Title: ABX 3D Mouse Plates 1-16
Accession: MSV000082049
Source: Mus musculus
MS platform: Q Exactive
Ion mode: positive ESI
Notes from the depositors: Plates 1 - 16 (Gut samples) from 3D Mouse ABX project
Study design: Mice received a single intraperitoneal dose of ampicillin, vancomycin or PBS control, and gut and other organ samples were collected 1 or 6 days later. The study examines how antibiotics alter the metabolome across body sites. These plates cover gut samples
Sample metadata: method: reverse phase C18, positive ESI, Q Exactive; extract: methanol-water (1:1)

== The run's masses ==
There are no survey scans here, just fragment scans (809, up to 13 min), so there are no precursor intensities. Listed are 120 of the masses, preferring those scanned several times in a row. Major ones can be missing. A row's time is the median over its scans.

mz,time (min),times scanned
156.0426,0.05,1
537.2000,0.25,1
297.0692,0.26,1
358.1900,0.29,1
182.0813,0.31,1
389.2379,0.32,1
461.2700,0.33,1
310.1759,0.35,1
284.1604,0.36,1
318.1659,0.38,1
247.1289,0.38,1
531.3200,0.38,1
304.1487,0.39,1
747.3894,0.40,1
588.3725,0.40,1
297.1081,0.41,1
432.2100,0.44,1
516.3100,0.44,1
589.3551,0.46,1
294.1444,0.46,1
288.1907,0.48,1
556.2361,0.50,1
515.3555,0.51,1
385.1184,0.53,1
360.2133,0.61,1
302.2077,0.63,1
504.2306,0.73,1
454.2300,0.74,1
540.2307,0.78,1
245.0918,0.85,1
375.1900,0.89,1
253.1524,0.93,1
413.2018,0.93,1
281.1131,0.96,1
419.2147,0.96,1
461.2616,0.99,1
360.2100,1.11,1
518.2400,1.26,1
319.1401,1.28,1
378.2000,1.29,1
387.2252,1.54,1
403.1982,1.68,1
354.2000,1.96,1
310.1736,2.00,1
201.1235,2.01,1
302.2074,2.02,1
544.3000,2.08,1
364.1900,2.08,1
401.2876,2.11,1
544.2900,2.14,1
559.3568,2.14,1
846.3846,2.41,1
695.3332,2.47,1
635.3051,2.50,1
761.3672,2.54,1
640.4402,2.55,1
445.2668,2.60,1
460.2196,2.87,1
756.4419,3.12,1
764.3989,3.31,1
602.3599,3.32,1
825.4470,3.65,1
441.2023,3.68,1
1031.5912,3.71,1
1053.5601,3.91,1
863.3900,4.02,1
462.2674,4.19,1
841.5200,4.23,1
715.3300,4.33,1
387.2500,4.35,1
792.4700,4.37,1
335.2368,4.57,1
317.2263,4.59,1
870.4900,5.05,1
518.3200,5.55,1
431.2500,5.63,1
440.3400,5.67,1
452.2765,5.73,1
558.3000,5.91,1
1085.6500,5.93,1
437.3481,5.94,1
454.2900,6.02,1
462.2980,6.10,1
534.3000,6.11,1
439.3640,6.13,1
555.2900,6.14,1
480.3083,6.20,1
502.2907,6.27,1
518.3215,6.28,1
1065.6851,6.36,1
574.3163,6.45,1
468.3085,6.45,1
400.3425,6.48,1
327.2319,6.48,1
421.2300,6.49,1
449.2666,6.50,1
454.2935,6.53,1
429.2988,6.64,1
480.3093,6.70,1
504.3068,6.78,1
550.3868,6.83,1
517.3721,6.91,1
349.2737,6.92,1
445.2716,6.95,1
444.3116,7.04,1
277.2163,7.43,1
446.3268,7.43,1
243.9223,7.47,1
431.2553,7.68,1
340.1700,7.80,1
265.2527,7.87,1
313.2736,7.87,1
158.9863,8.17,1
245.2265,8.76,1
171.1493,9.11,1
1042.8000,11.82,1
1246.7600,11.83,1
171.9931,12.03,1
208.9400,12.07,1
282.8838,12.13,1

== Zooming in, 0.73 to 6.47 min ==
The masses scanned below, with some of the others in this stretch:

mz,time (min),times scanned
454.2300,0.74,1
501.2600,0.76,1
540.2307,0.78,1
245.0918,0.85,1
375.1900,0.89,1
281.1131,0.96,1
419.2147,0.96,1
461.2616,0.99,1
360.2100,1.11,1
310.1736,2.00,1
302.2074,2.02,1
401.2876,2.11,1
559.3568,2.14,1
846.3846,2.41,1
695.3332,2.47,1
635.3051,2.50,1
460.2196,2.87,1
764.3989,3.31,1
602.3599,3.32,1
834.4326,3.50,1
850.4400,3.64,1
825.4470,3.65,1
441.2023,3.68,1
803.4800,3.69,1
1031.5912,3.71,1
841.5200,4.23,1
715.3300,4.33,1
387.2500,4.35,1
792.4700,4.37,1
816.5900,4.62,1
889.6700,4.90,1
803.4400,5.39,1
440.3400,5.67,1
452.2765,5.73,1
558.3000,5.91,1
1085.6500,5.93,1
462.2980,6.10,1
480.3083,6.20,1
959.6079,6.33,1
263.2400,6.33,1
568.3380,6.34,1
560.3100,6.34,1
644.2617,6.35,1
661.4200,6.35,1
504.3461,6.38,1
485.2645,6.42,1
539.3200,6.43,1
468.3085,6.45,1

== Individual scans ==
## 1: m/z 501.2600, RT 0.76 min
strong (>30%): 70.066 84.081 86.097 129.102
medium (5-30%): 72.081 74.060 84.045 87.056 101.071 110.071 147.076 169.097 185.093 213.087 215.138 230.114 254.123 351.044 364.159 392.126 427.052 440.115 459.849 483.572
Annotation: Fragments with one fitting formula: 147.076 C5H11N2O3+, 110.071 C5H8N3+, 101.071 C4H9N2O+, 87.056 C3H7N2O+, 86.097 C5H12N+, 84.081 C5H10N+, 84.045 C4H6NO+, 74.060 C3H8NO+, 72.081 C4H10N+, 70.066 C4H8N+. Formula: undetermined. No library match.

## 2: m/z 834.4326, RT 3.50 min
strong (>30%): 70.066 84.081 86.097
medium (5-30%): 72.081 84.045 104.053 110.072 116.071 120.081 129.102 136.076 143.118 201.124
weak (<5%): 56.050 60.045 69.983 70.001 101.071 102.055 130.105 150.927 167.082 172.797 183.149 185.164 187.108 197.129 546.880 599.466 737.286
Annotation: Fragments with one fitting formula: 143.118 C7H15N2O+, 136.076 C8H10NO+, 120.081 C8H10N+, 116.071 C5H10NO2+, 110.072 C5H8N3+, 86.097 C5H12N+, 84.081 C5H10N+, 84.045 C4H6NO+, 72.081 C4H10N+, 70.066 C4H8N+. Formula: undetermined. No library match.

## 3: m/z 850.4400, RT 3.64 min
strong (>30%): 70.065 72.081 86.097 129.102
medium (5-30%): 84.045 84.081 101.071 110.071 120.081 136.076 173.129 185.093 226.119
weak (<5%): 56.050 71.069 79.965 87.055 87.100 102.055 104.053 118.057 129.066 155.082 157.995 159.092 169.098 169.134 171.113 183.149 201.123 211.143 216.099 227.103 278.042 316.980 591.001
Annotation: Fragments with one fitting formula: 173.129 C8H17N2O2+, 120.081 C8H10N+, 110.071 C5H8N3+, 101.071 C4H9N2O+, 86.097 C5H12N+, 84.081 C5H10N+, 84.045 C4H6NO+, 72.081 C4H10N+, 70.065 C4H8N+. Formula: undetermined. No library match.

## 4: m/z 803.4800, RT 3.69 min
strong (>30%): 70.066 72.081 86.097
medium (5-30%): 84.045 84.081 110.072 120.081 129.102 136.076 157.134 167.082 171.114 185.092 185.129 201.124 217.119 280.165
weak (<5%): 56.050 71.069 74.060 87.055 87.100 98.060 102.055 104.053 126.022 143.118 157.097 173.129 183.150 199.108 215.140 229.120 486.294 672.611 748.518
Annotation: Fragments with one fitting formula: 167.082 C8H11N2O2+, 157.134 C8H17N2O+, 136.076 C8H10NO+, 120.081 C8H10N+, 110.072 C5H8N3+, 86.097 C5H12N+, 84.081 C5H10N+, 84.045 C4H6NO+, 72.081 C4H10N+, 70.066 C4H8N+. Formula: undetermined. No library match.

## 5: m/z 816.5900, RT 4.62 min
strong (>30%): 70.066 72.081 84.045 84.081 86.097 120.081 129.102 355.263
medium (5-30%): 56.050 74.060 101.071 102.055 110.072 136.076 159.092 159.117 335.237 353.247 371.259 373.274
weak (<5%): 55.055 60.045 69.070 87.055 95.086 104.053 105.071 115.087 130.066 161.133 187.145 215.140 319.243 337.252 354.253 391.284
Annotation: Fragments with one fitting formula: 159.117 C12H15+, 159.092 C10H11N2+, 136.076 C8H10NO+, 120.081 C8H10N+, 110.072 C5H8N3+, 102.055 C4H8NO2+, 101.071 C4H9N2O+, 86.097 C5H12N+, 84.081 C5H10N+, 84.045 C4H6NO+, 74.060 C3H8NO+, 72.081 C4H10N+, 70.066 C4H8N+, 56.050 C3H6N+. Formula: undetermined. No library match.

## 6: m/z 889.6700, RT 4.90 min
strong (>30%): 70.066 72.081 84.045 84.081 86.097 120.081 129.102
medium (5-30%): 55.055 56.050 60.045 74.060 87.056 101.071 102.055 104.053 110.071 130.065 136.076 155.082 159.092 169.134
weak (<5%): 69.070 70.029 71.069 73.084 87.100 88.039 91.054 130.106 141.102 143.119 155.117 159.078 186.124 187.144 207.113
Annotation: Fragments with one fitting formula: 169.134 C9H17N2O+, 159.092 C10H11N2+, 155.082 C7H11N2O2+, 136.076 C8H10NO+, 130.065 C9H8N+, 120.081 C8H10N+, 110.071 C5H8N3+, 102.055 C4H8NO2+, 101.071 C4H9N2O+, 87.056 C3H7N2O+, 86.097 C5H12N+, 84.081 C5H10N+, 84.045 C4H6NO+, 74.060 C3H8NO+, 72.081 C4H10N+, 70.066 C4H8N+, 60.045 C2H6NO+, 56.050 C3H6N+, 55.055 C4H7+. Formula: undetermined. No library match.

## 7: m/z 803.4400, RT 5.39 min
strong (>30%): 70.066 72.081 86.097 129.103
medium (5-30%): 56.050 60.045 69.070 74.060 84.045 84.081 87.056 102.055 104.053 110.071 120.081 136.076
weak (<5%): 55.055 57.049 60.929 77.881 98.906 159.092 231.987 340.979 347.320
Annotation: Fragments with one fitting formula: 136.076 C8H10NO+, 120.081 C8H10N+, 110.071 C5H8N3+, 102.055 C4H8NO2+, 87.056 C3H7N2O+, 86.097 C5H12N+, 84.081 C5H10N+, 84.045 C4H6NO+, 74.060 C3H8NO+, 72.081 C4H10N+, 70.066 C4H8N+, 69.070 C5H9+, 60.045 C2H6NO+, 56.050 C3H6N+. Formula: undetermined. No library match.

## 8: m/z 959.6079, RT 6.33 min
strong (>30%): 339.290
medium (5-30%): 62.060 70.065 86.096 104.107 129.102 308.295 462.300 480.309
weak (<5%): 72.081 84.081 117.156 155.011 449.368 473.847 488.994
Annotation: Best ion formula, uncertain: C46H93N2O14P2+. This scan alone may not settle the call.
Peak formulas, by exact mass: 62.060 C2H8NO+ | 70.065 C4H8N+ | 72.081 C4H10N+ | 84.081 C5H10N+ | 86.096 C5H12N+ | 104.107 C5H14NO+ | 308.295 C20H38NO+ | 339.290 C21H39O3+

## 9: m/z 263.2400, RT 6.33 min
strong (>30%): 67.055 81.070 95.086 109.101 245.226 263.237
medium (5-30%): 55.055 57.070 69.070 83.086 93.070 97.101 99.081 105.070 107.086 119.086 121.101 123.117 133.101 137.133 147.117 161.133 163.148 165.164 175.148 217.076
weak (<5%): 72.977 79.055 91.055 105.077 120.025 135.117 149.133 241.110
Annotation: Best ion formula, uncertain: C18H31O+.
Peak formulas, by exact mass: 55.055 C4H7+ | 57.070 C4H9+ | 67.055 C5H7+ | 69.070 C5H9+ | 79.055 C6H7+ | 81.070 C6H9+ | 83.086 C6H11+ | 91.055 C7H7+ | 93.070 C7H9+ | 95.086 C7H11+ | 97.101 C7H13+ | 99.081 C6H11O+ | 105.070 C8H9+ | 107.086 C8H11+ | 109.101 C8H13+ | 119.086 C9H11+ | 121.101 C9H13+ | 123.117 C9H15+ | 133.101 C10H13+ | 135.117 C10H15+ | 137.133 C10H17+ | 147.117 C11H15+ | 149.133 C11H17+ | 161.133 C12H17+ | 163.148 C12H19+ | 165.164 C12H21+ | 175.148 C13H19+ | 245.226 C18H29+ | 263.237 C18H31O+ (precursor)

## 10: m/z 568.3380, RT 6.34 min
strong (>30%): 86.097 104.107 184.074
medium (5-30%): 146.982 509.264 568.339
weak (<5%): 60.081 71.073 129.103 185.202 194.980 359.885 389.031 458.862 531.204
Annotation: Best ion formula, uncertain: C28H52NNaO7P+.
Peak formulas, by exact mass: 60.081 C3H10N+ | 86.097 C5H12N+ | 104.107 C5H14NO+ | 146.982 C2H5NaO4P+ | 509.264 C25H43NaO7P+ | 568.339 C28H52NNaO7P+ (precursor)

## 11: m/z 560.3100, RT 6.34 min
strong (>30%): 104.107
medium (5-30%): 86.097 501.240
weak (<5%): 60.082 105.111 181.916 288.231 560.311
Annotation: Likely the lipid LPC 18:1 (C26H52NO7P, [M+K]+).
Peak formulas, by exact mass: 86.097 C5H12N+ | 104.107 C5H14NO+ | 501.240 C23H43KO7P+ | 560.311 C26H52KNO7P+ (precursor)

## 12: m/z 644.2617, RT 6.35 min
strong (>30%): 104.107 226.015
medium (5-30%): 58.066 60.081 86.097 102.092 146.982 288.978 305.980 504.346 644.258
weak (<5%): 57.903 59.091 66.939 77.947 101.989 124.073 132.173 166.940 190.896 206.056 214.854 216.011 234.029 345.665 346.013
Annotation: Fragments with one fitting formula: 104.107 C5H14NO+, 102.092 C5H12NO+, 86.097 C5H12N+, 60.081 C3H10N+, 58.066 C3H8N+. Formula: undetermined. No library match.

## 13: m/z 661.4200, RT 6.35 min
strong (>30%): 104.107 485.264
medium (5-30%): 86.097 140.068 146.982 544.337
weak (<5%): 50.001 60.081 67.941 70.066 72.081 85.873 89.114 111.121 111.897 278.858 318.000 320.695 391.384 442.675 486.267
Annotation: Fragments with one fitting formula: 104.107 C5H14NO+, 86.097 C5H12N+. Formula: undetermined. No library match.

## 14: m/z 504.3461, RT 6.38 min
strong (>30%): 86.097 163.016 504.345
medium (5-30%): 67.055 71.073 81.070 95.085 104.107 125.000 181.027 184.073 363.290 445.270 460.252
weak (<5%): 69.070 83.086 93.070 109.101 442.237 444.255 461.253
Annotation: Best ion formula, uncertain: C26H51NO6P+. Class: Glycerophospholipids.
Peak formulas, by exact mass: 67.055 C5H7+ | 81.070 C6H9+ | 86.097 C5H12N+ | 95.085 C7H11+ | 104.107 C5H14NO+ | 125.000 C2H6O4P+ | 163.016 C5H8O4P+ | 181.027 C5H10O5P+ | 184.073 C5H15NO4P+ | 363.290 C23H39O3+ | 504.345 C26H51NO6P+ (precursor)

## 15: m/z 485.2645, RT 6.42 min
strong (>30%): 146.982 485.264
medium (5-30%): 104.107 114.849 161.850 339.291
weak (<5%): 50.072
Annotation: Best ion formula, uncertain: C23H43NaO7P+. This ion alone may not settle the call.
Peak formulas, by exact mass: 146.982 C2H5NaO4P+ | 339.291 C21H39O3+ | 485.264 C23H43NaO7P+ (precursor)

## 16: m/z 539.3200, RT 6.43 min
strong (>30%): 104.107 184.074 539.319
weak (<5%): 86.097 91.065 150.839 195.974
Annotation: Fragments with one fitting formula: 104.107 C5H14NO+, 86.097 C5H12N+. Formula: undetermined. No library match.

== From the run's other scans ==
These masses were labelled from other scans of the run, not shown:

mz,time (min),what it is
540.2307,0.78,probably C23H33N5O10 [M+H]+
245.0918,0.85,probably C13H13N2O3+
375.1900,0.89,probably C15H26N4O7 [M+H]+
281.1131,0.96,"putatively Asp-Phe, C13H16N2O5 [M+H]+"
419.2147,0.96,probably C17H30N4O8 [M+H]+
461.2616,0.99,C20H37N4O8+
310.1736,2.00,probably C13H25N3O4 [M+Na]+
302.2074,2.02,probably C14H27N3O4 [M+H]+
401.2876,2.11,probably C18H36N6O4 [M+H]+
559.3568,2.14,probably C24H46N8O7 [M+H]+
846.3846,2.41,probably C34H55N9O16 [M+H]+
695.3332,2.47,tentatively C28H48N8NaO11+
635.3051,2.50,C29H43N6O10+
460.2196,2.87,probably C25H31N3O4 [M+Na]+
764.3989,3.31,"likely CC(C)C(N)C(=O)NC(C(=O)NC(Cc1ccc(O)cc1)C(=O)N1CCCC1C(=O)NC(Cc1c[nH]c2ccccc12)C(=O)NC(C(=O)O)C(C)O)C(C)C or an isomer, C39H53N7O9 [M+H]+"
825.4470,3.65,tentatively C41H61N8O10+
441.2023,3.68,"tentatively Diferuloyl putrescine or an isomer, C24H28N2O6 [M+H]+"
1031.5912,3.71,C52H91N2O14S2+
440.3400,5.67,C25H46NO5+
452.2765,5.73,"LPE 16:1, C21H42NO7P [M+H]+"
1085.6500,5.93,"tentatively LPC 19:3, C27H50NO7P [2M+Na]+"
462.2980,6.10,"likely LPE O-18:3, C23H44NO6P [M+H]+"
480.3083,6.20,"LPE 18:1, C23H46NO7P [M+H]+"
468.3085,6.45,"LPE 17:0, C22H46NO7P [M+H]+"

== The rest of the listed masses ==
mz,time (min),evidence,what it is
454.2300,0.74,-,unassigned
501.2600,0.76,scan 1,unassigned
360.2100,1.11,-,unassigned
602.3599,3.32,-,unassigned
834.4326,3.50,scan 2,unassigned
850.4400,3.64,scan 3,unassigned
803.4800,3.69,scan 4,unassigned
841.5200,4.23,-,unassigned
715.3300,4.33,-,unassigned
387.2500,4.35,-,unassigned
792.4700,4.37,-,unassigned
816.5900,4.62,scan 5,unassigned
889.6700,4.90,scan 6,unassigned
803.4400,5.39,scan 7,unassigned
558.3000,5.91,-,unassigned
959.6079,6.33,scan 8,tentatively C46H93N2O14P2+
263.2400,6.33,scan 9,tentatively C18H31O+
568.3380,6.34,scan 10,tentatively C28H52NNaO7P+
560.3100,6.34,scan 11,"likely LPC 18:1, C26H52NO7P [M+K]+"
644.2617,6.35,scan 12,unassigned
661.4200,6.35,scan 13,unassigned
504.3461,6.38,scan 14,tentatively C26H51NO6P+
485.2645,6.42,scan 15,tentatively C23H43NaO7P+
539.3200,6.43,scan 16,unassigned